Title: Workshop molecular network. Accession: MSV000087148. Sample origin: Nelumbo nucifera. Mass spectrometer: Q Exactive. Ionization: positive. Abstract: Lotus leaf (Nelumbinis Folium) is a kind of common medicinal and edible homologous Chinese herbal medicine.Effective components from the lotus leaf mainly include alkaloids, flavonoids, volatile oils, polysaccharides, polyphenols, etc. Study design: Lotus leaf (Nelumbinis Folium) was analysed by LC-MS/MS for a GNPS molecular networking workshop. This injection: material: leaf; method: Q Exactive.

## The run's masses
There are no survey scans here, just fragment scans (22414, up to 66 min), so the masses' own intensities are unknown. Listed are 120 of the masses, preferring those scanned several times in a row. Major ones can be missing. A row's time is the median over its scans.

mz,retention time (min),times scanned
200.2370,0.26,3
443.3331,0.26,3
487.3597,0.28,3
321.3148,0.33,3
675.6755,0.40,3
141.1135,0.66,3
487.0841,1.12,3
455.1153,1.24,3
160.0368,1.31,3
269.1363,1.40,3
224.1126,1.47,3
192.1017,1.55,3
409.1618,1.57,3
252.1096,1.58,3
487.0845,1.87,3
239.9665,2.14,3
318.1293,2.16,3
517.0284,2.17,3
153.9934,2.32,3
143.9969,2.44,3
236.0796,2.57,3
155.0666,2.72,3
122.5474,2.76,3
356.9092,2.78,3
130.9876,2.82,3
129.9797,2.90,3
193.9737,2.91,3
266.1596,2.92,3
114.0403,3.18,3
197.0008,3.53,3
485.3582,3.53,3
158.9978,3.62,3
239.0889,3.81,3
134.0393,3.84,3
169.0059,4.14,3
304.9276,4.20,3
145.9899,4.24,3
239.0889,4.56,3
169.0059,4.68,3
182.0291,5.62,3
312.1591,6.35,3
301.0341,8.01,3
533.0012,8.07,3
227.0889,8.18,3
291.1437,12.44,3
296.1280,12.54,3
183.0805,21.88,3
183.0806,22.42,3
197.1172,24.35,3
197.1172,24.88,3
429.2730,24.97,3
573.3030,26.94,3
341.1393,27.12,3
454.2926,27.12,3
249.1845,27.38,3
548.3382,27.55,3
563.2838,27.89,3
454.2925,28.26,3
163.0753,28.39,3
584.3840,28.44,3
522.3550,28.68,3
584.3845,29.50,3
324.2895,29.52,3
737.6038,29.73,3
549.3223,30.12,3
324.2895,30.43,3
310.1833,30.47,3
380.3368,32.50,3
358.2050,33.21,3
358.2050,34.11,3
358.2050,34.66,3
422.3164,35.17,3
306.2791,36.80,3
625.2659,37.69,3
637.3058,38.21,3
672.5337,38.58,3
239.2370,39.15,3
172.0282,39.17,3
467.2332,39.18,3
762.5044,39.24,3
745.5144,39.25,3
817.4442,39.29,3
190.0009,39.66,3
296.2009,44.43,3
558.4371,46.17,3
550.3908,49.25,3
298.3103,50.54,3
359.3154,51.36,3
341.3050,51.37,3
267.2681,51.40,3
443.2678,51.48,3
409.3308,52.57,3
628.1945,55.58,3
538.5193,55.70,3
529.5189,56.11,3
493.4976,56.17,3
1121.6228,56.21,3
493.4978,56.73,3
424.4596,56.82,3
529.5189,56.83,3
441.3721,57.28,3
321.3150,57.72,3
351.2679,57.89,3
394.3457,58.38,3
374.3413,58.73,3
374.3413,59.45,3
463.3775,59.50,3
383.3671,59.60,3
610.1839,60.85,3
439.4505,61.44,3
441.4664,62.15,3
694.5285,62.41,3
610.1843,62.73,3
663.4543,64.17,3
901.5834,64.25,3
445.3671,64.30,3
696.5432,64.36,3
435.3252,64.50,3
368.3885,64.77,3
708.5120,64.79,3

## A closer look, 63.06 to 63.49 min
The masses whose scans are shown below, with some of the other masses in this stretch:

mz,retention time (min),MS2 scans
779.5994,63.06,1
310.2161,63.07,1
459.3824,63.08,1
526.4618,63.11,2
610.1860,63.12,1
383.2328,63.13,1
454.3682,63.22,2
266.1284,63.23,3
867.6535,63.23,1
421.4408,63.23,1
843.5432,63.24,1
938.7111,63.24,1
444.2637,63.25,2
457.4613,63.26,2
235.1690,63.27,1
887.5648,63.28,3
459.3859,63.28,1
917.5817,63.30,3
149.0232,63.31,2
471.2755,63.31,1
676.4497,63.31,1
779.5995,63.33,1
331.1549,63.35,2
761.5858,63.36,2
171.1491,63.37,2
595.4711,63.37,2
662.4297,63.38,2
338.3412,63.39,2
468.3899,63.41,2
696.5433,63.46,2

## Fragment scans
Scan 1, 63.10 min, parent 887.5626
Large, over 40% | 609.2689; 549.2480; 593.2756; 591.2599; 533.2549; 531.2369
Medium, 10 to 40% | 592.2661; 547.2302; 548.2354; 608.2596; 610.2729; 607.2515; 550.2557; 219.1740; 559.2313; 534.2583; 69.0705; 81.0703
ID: By mass alone: 81.0703 C6H9+. No formula scored well. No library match.

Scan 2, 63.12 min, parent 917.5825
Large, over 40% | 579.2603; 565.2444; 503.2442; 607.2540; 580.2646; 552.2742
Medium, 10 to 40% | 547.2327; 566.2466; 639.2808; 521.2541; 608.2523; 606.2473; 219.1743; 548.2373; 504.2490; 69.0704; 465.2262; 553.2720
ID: No formula scored well. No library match.

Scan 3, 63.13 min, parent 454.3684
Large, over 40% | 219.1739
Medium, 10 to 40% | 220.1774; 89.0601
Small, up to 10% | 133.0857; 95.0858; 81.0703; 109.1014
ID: Tentative composition C30H48NO2+. Confidence 0.51.
Peak formulas, by exact mass:
  81.0703 = C6H9+
  95.0858 = C7H11+
  109.1014 = C8H13+
  219.1739 = C15H23O+

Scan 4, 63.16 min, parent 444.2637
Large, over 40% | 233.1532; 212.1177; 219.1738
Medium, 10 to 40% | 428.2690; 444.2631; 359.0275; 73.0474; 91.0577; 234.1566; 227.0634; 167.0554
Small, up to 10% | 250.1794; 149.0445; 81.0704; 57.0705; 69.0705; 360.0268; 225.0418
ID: By mass alone: 149.0445 C5H9O5+, 81.0704 C6H9+. No formula scored well. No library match.

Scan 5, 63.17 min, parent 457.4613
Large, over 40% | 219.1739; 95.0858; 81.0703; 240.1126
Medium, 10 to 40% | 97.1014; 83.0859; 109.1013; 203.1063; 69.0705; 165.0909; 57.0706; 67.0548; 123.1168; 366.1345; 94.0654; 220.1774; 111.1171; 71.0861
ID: C29H61O3+; most likely C29H60O3 as [M+H]+. No structure assigned. Confidence 0.96. Class: Fatty Acyls.
Peak formulas, by exact mass:
  57.0706 = C4H9+
  67.0548 = C5H7+
  69.0705 = C5H9+
  71.0861 = C5H11+
  81.0703 = C6H9+
  83.0859 = C6H11+
  95.0858 = C7H11+
  97.1014 = C7H13+
  109.1013 = C8H13+
  111.1171 = C8H15+
  123.1168 = C9H15+

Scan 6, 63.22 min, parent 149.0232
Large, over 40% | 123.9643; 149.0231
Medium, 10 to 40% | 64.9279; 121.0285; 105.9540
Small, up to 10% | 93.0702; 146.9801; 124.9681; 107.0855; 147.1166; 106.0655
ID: Tentative composition C8H5O3+. Some main peaks are unassigned, so the spectrum may be mixed.

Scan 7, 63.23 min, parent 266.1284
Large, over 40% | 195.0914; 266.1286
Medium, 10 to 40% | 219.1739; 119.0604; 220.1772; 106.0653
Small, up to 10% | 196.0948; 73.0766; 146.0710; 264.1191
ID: Tentative composition C16H16N3O+. Confidence 0.59.
Structure candidates for C16H15N3O [M+H]+, most likely first:
  2-anilino-1-phenyl-4,5-dihydropyrimidin-6-one, O=C1CCN=C(Nc2ccccc2)N1c1ccccc1 (37%)
  other (63%)
Peak formulas, by exact mass:
  73.0766 = C3H9N2+
  106.0653 = C7H8N+
  119.0604 = C7H7N2+
  146.0710 = C8H8N3+
  195.0914 = C13H11N2+
  266.1286 = precursor

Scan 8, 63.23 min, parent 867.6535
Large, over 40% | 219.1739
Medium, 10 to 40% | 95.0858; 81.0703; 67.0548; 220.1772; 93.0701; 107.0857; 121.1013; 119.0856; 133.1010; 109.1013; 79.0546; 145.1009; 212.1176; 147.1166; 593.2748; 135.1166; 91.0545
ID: By mass alone: 147.1166 C11H15+, 145.1009 C11H13+, 135.1166 C10H15+, 133.1010 C10H13+, 121.1013 C9H13+, 119.0856 C9H11+, 109.1013 C8H13+, 107.0857 C8H11+, 95.0858 C7H11+, 93.0701 C7H9+, 91.0545 C7H7+, 81.0703 C6H9+, 79.0546 C6H7+, 67.0548 C5H7+. No formula scored well. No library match.

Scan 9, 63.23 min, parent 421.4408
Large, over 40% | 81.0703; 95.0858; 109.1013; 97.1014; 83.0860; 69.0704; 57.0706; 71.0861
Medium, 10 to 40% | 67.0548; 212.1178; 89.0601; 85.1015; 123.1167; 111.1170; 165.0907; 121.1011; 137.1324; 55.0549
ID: By mass alone: 137.1324 C10H17+, 123.1167 C9H15+, 121.1011 C9H13+, 111.1170 C8H15+, 109.1013 C8H13+, 97.1014 C7H13+, 95.0858 C7H11+, 89.0601 C4H9O2+, 85.1015 C6H13+, 83.0860 C6H11+, 81.0703 C6H9+, 71.0861 C5H11+, 69.0704 C5H9+. Commonly read as 89.0601 (polyethylene glycol unit), though other structures fit. No formula scored well. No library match.

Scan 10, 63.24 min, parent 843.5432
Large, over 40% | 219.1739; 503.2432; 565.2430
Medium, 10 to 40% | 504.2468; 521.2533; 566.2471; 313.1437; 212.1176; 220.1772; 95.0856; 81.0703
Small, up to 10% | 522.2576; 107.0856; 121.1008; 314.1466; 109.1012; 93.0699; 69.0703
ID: By mass alone: 121.1008 C9H13+, 109.1012 C8H13+, 107.0856 C8H11+, 95.0856 C7H11+, 93.0699 C7H9+, 81.0703 C6H9+, 69.0703 C5H9+. No formula scored well. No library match.

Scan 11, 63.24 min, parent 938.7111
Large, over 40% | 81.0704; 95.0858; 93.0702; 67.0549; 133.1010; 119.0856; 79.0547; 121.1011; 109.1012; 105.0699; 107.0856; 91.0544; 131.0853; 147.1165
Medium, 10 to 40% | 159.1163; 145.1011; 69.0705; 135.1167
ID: By mass alone: 145.1011 C11H13+, 135.1167 C10H15+, 133.1010 C10H13+, 131.0853 C10H11+, 121.1011 C9H13+, 119.0856 C9H11+, 109.1012 C8H13+, 107.0856 C8H11+, 105.0699 C8H9+, 95.0858 C7H11+, 93.0702 C7H9+, 91.0544 C7H7+, 81.0704 C6H9+, 79.0547 C6H7+. Commonly read as 91.0544 (benzyl or tropylium), though other structures fit. No formula scored well. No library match.

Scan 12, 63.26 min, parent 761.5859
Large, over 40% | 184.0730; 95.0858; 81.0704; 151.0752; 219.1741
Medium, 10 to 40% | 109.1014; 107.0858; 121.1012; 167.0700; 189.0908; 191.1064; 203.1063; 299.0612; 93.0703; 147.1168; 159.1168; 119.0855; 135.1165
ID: By mass alone: 159.1168 C12H15+, 147.1168 C11H15+, 135.1165 C10H15+, 121.1012 C9H13+, 119.0855 C9H11+, 109.1014 C8H13+, 107.0858 C8H11+, 95.0858 C7H11+, 93.0703 C7H9+, 81.0704 C6H9+. No formula scored well. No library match.

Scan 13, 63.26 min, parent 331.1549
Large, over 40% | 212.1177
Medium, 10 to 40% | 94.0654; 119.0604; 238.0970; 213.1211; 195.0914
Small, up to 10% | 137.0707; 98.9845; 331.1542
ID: Tentative composition C20H19N4O+. Confidence 0.69. Class: Benzene and substituted derivatives.
Structure candidates for C20H18N4O [M+H]+, most likely first:
  1-(N,N'-diphenylcarbamimidoyl)-3-phenylurea, O=C(NC(=Nc1ccccc1)Nc1ccccc1)Nc1ccccc1 (34%)
  other (66%)
Peak formulas, by exact mass:
  94.0654 = C6H8N+
  119.0604 = C7H7N2+
  137.0707 = C7H9N2O+
  195.0914 = C13H11N2+
  212.1177 = C13H14N3+
  238.0970 = C14H12N3O+
  331.1542 = precursor

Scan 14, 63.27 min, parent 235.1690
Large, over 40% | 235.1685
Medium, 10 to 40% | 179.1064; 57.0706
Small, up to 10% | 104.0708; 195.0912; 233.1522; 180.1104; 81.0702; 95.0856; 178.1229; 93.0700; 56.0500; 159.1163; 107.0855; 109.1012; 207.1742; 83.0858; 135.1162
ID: [M+H]+ of C15H22O2; a weak lead is 3,5-Ditert-butyl-4-hydroxybenzaldehyde, CC(C)(C)c1cc(C=O)cc(C(C)(C)C)c1O or something close to it. Confidence 0.53.
Structure candidates for C15H22O2 [M+H]+, most likely first:
  3,5-Ditert-butyl-4-hydroxybenzaldehyde, CC(C)(C)c1cc(C=O)cc(C(C)(C)C)c1O (40%)
  3,5-Di-tert-butylsalicylaldehyde, CC(C)(C)c1cc(C=O)c(O)c(C(C)(C)C)c1 (6%)
  other (54%)
Peak formulas, by exact mass:
  57.0706 = C4H9+
  81.0702 = C6H9+
  83.0858 = C6H11+
  93.0700 = C7H9+
  95.0856 = C7H11+
  107.0855 = C8H11+
  109.1012 = C8H13+
  135.1162 = C10H15+
  159.1163 = C12H15+
  179.1064 = C11H15O2+
  207.1742 = C14H23O+
  235.1685 = precursor

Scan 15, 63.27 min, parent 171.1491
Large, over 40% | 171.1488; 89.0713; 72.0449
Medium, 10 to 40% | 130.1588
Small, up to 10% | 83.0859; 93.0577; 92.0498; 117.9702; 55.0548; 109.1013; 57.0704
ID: [M+H]+ of C9H18N2O; best candidate, uncertain: 3-Cyclohexyl-1,1-dimethylurea, CN(C)C(=O)NC1CCCCC1. Confidence 0.52.
Structure candidates for C9H18N2O [M+H]+, most likely first:
  3-Cyclohexyl-1,1-dimethylurea, CN(C)C(=O)NC1CCCCC1 (52%)
  other (48%)
Peak formulas, by exact mass:
  55.0548 = C4H7+
  57.0704 = C4H9+
  72.0449 = C3H6NO+
  83.0859 = C6H11+
  89.0713 = C3H9N2O+
  92.0498 = C6H6N+
  109.1013 = C8H13+
  171.1488 = precursor

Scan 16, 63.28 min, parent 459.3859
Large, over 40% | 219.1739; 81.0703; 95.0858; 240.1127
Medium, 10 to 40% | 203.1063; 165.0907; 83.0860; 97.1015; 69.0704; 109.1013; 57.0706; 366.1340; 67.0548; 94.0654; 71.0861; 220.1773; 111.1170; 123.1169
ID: By mass alone: 123.1169 C9H15+, 111.1170 C8H15+, 109.1013 C8H13+, 97.1015 C7H13+, 95.0858 C7H11+, 94.0654 C6H8N+, 83.0860 C6H11+, 81.0703 C6H9+, 71.0861 C5H11+. No formula scored well. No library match.

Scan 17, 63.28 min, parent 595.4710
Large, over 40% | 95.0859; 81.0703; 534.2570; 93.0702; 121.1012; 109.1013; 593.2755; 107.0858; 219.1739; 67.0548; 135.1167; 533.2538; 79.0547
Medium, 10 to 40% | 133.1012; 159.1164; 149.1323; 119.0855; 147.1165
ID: Tentative composition C39H63O4+.
Peak formulas, by exact mass:
  67.0548 = C5H7+
  79.0547 = C6H7+
  81.0703 = C6H9+
  93.0702 = C7H9+
  95.0859 = C7H11+
  107.0858 = C8H11+
  109.1013 = C8H13+
  119.0855 = C9H11+
  121.1012 = C9H13+
  133.1012 = C10H13+
  135.1167 = C10H15+
  147.1165 = C11H15+
  149.1323 = C11H17+
  159.1164 = C12H15+
  219.1739 = C15H23O+

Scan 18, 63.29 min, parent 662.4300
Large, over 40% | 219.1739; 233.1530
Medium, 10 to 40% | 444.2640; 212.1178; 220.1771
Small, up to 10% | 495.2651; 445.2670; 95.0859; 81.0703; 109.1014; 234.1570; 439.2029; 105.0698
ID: By mass alone: 109.1014 C8H13+, 95.0859 C7H11+, 81.0703 C6H9+. No formula scored well. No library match.

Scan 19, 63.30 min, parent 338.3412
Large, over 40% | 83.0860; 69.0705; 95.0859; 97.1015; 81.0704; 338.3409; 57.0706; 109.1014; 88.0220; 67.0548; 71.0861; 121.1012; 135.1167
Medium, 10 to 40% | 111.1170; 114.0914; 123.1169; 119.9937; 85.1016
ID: C22H44NO+; most likely C22H43NO as [M+H]+. No structure assigned. Confidence 0.92. Class: Fatty Acyls.
Peak formulas, by exact mass:
  57.0706 = C4H9+
  67.0548 = C5H7+
  69.0705 = C5H9+
  71.0861 = C5H11+
  81.0704 = C6H9+
  83.0860 = C6H11+
  85.1016 = C6H13+
  95.0859 = C7H11+
  97.1015 = C7H13+
  109.1014 = C8H13+
  111.1170 = C8H15+
  114.0914 = C6H12NO+
  121.1012 = C9H13+
  123.1169 = C9H15+
  135.1167 = C10H15+
  338.3409 = precursor

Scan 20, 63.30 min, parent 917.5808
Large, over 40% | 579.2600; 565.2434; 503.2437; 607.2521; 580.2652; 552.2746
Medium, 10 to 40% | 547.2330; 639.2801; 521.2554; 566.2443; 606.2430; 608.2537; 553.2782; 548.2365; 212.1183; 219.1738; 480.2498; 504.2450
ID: No formula scored well. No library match.

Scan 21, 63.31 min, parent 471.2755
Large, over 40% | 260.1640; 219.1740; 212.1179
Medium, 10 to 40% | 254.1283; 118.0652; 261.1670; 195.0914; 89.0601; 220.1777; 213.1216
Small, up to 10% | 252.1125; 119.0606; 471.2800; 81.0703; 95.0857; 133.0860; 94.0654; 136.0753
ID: By mass alone: 119.0606 C7H7N2+, 118.0652 C8H8N+, 95.0857 C7H11+, 89.0601 C4H9O2+, 81.0703 C6H9+. No formula scored well. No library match.

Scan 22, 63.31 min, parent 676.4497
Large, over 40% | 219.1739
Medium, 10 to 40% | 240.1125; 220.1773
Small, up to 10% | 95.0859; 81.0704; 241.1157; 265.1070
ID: By mass alone: 95.0859 C7H11+, 81.0704 C6H9+. No formula scored well. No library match.

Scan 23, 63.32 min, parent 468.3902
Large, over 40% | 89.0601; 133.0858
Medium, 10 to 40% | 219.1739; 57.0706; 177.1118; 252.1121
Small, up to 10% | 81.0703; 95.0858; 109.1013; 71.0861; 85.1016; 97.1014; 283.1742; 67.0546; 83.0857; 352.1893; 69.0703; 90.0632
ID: C24H54NO7+; most likely C24H50O7 as [M+NH4]+. No structure assigned. Confidence 0.74. Class: Organooxygen compounds.
Structure candidates for C24H50O7 [M+NH4]+, most likely first:
  Hexaethylene glycol monododecyl ether, CCCCCCCCCCCCOCCOCCOCCOCCOCCOCCO (31%)
  other (69%)
Peak formulas, by exact mass:
  57.0706 = C4H9+
  67.0546 = C5H7+
  69.0703 = C5H9+
  71.0861 = C5H11+
  81.0703 = C6H9+
  83.0857 = C6H11+
  85.1016 = C6H13+
  95.0858 = C7H11+
  97.1014 = C7H13+
  109.1013 = C8H13+
  219.1739 = C15H23O+

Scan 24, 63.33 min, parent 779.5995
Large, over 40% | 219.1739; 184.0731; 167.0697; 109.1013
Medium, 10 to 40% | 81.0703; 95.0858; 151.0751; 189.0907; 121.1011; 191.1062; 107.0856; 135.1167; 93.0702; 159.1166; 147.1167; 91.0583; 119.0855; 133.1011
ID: By mass alone: 159.1166 C12H15+, 147.1167 C11H15+, 135.1167 C10H15+, 133.1011 C10H13+, 121.1011 C9H13+, 119.0855 C9H11+, 109.1013 C8H13+, 107.0856 C8H11+, 95.0858 C7H11+, 93.0702 C7H9+, 81.0703 C6H9+. No formula scored well. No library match.

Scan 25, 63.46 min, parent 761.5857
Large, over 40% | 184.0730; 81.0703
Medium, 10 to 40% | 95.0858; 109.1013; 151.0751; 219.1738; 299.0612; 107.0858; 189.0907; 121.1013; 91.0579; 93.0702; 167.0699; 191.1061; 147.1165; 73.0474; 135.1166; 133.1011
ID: By mass alone: 147.1165 C11H15+, 135.1166 C10H15+, 133.1011 C10H13+, 121.1013 C9H13+, 109.1013 C8H13+, 107.0858 C8H11+, 95.0858 C7H11+, 93.0702 C7H9+, 81.0703 C6H9+. No formula scored well. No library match.

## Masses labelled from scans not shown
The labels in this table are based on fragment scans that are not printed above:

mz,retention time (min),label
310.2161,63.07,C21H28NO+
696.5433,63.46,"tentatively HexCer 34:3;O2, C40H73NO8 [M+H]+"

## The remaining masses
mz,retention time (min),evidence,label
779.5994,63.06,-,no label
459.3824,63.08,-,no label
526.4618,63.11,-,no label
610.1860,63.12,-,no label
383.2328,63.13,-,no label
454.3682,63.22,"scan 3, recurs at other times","tentatively C30H48NO2+ (perhaps background, or a peak's tail)"
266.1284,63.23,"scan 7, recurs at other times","tentatively C16H16N3O+ (perhaps background, or a peak's tail)"
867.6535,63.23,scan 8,no label
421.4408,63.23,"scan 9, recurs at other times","no label (perhaps background, or a peak's tail)"
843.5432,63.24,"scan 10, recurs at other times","no label (perhaps background, or a peak's tail)"
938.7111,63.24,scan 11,no label
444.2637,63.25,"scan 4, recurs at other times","no label (perhaps background, or a peak's tail)"
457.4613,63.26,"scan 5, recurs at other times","probably C29H60O3 [M+H]+ (perhaps background, or a peak's tail)"
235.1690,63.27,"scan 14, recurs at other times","tentatively 3,5-Ditert-butyl-4-hydroxybenzaldehyde or an isomer, C15H22O2 [M+H]+, usually a lab contaminant (perhaps background, or a peak's tail)"
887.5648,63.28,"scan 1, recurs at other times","no label (perhaps background, or a peak's tail)"
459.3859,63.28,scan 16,no label
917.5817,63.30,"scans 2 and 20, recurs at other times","no label (perhaps background, or a peak's tail)"
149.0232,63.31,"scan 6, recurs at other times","tentatively C8H5O3+ (the spectrum may be mixed) (perhaps background, or a peak's tail)"
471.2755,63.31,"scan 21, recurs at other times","no label (perhaps background, or a peak's tail)"
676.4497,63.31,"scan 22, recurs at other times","no label (perhaps background, or a peak's tail)"
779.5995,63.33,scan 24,no label
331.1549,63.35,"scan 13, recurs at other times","tentatively C20H19N4O+ (perhaps background, or a peak's tail)"
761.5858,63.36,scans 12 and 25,no label
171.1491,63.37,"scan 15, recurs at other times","tentatively 3-Cyclohexyl-1,1-dimethylurea, C9H18N2O [M+H]+ (perhaps background, or a peak's tail)"
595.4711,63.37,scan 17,tentatively C39H63O4+
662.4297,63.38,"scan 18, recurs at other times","no label (perhaps background, or a peak's tail)"
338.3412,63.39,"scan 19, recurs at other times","probably C22H43NO [M+H]+ (perhaps background, or a peak's tail)"
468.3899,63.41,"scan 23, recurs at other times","probably C24H50O7 [M+NH4]+ (perhaps background, or a peak's tail)"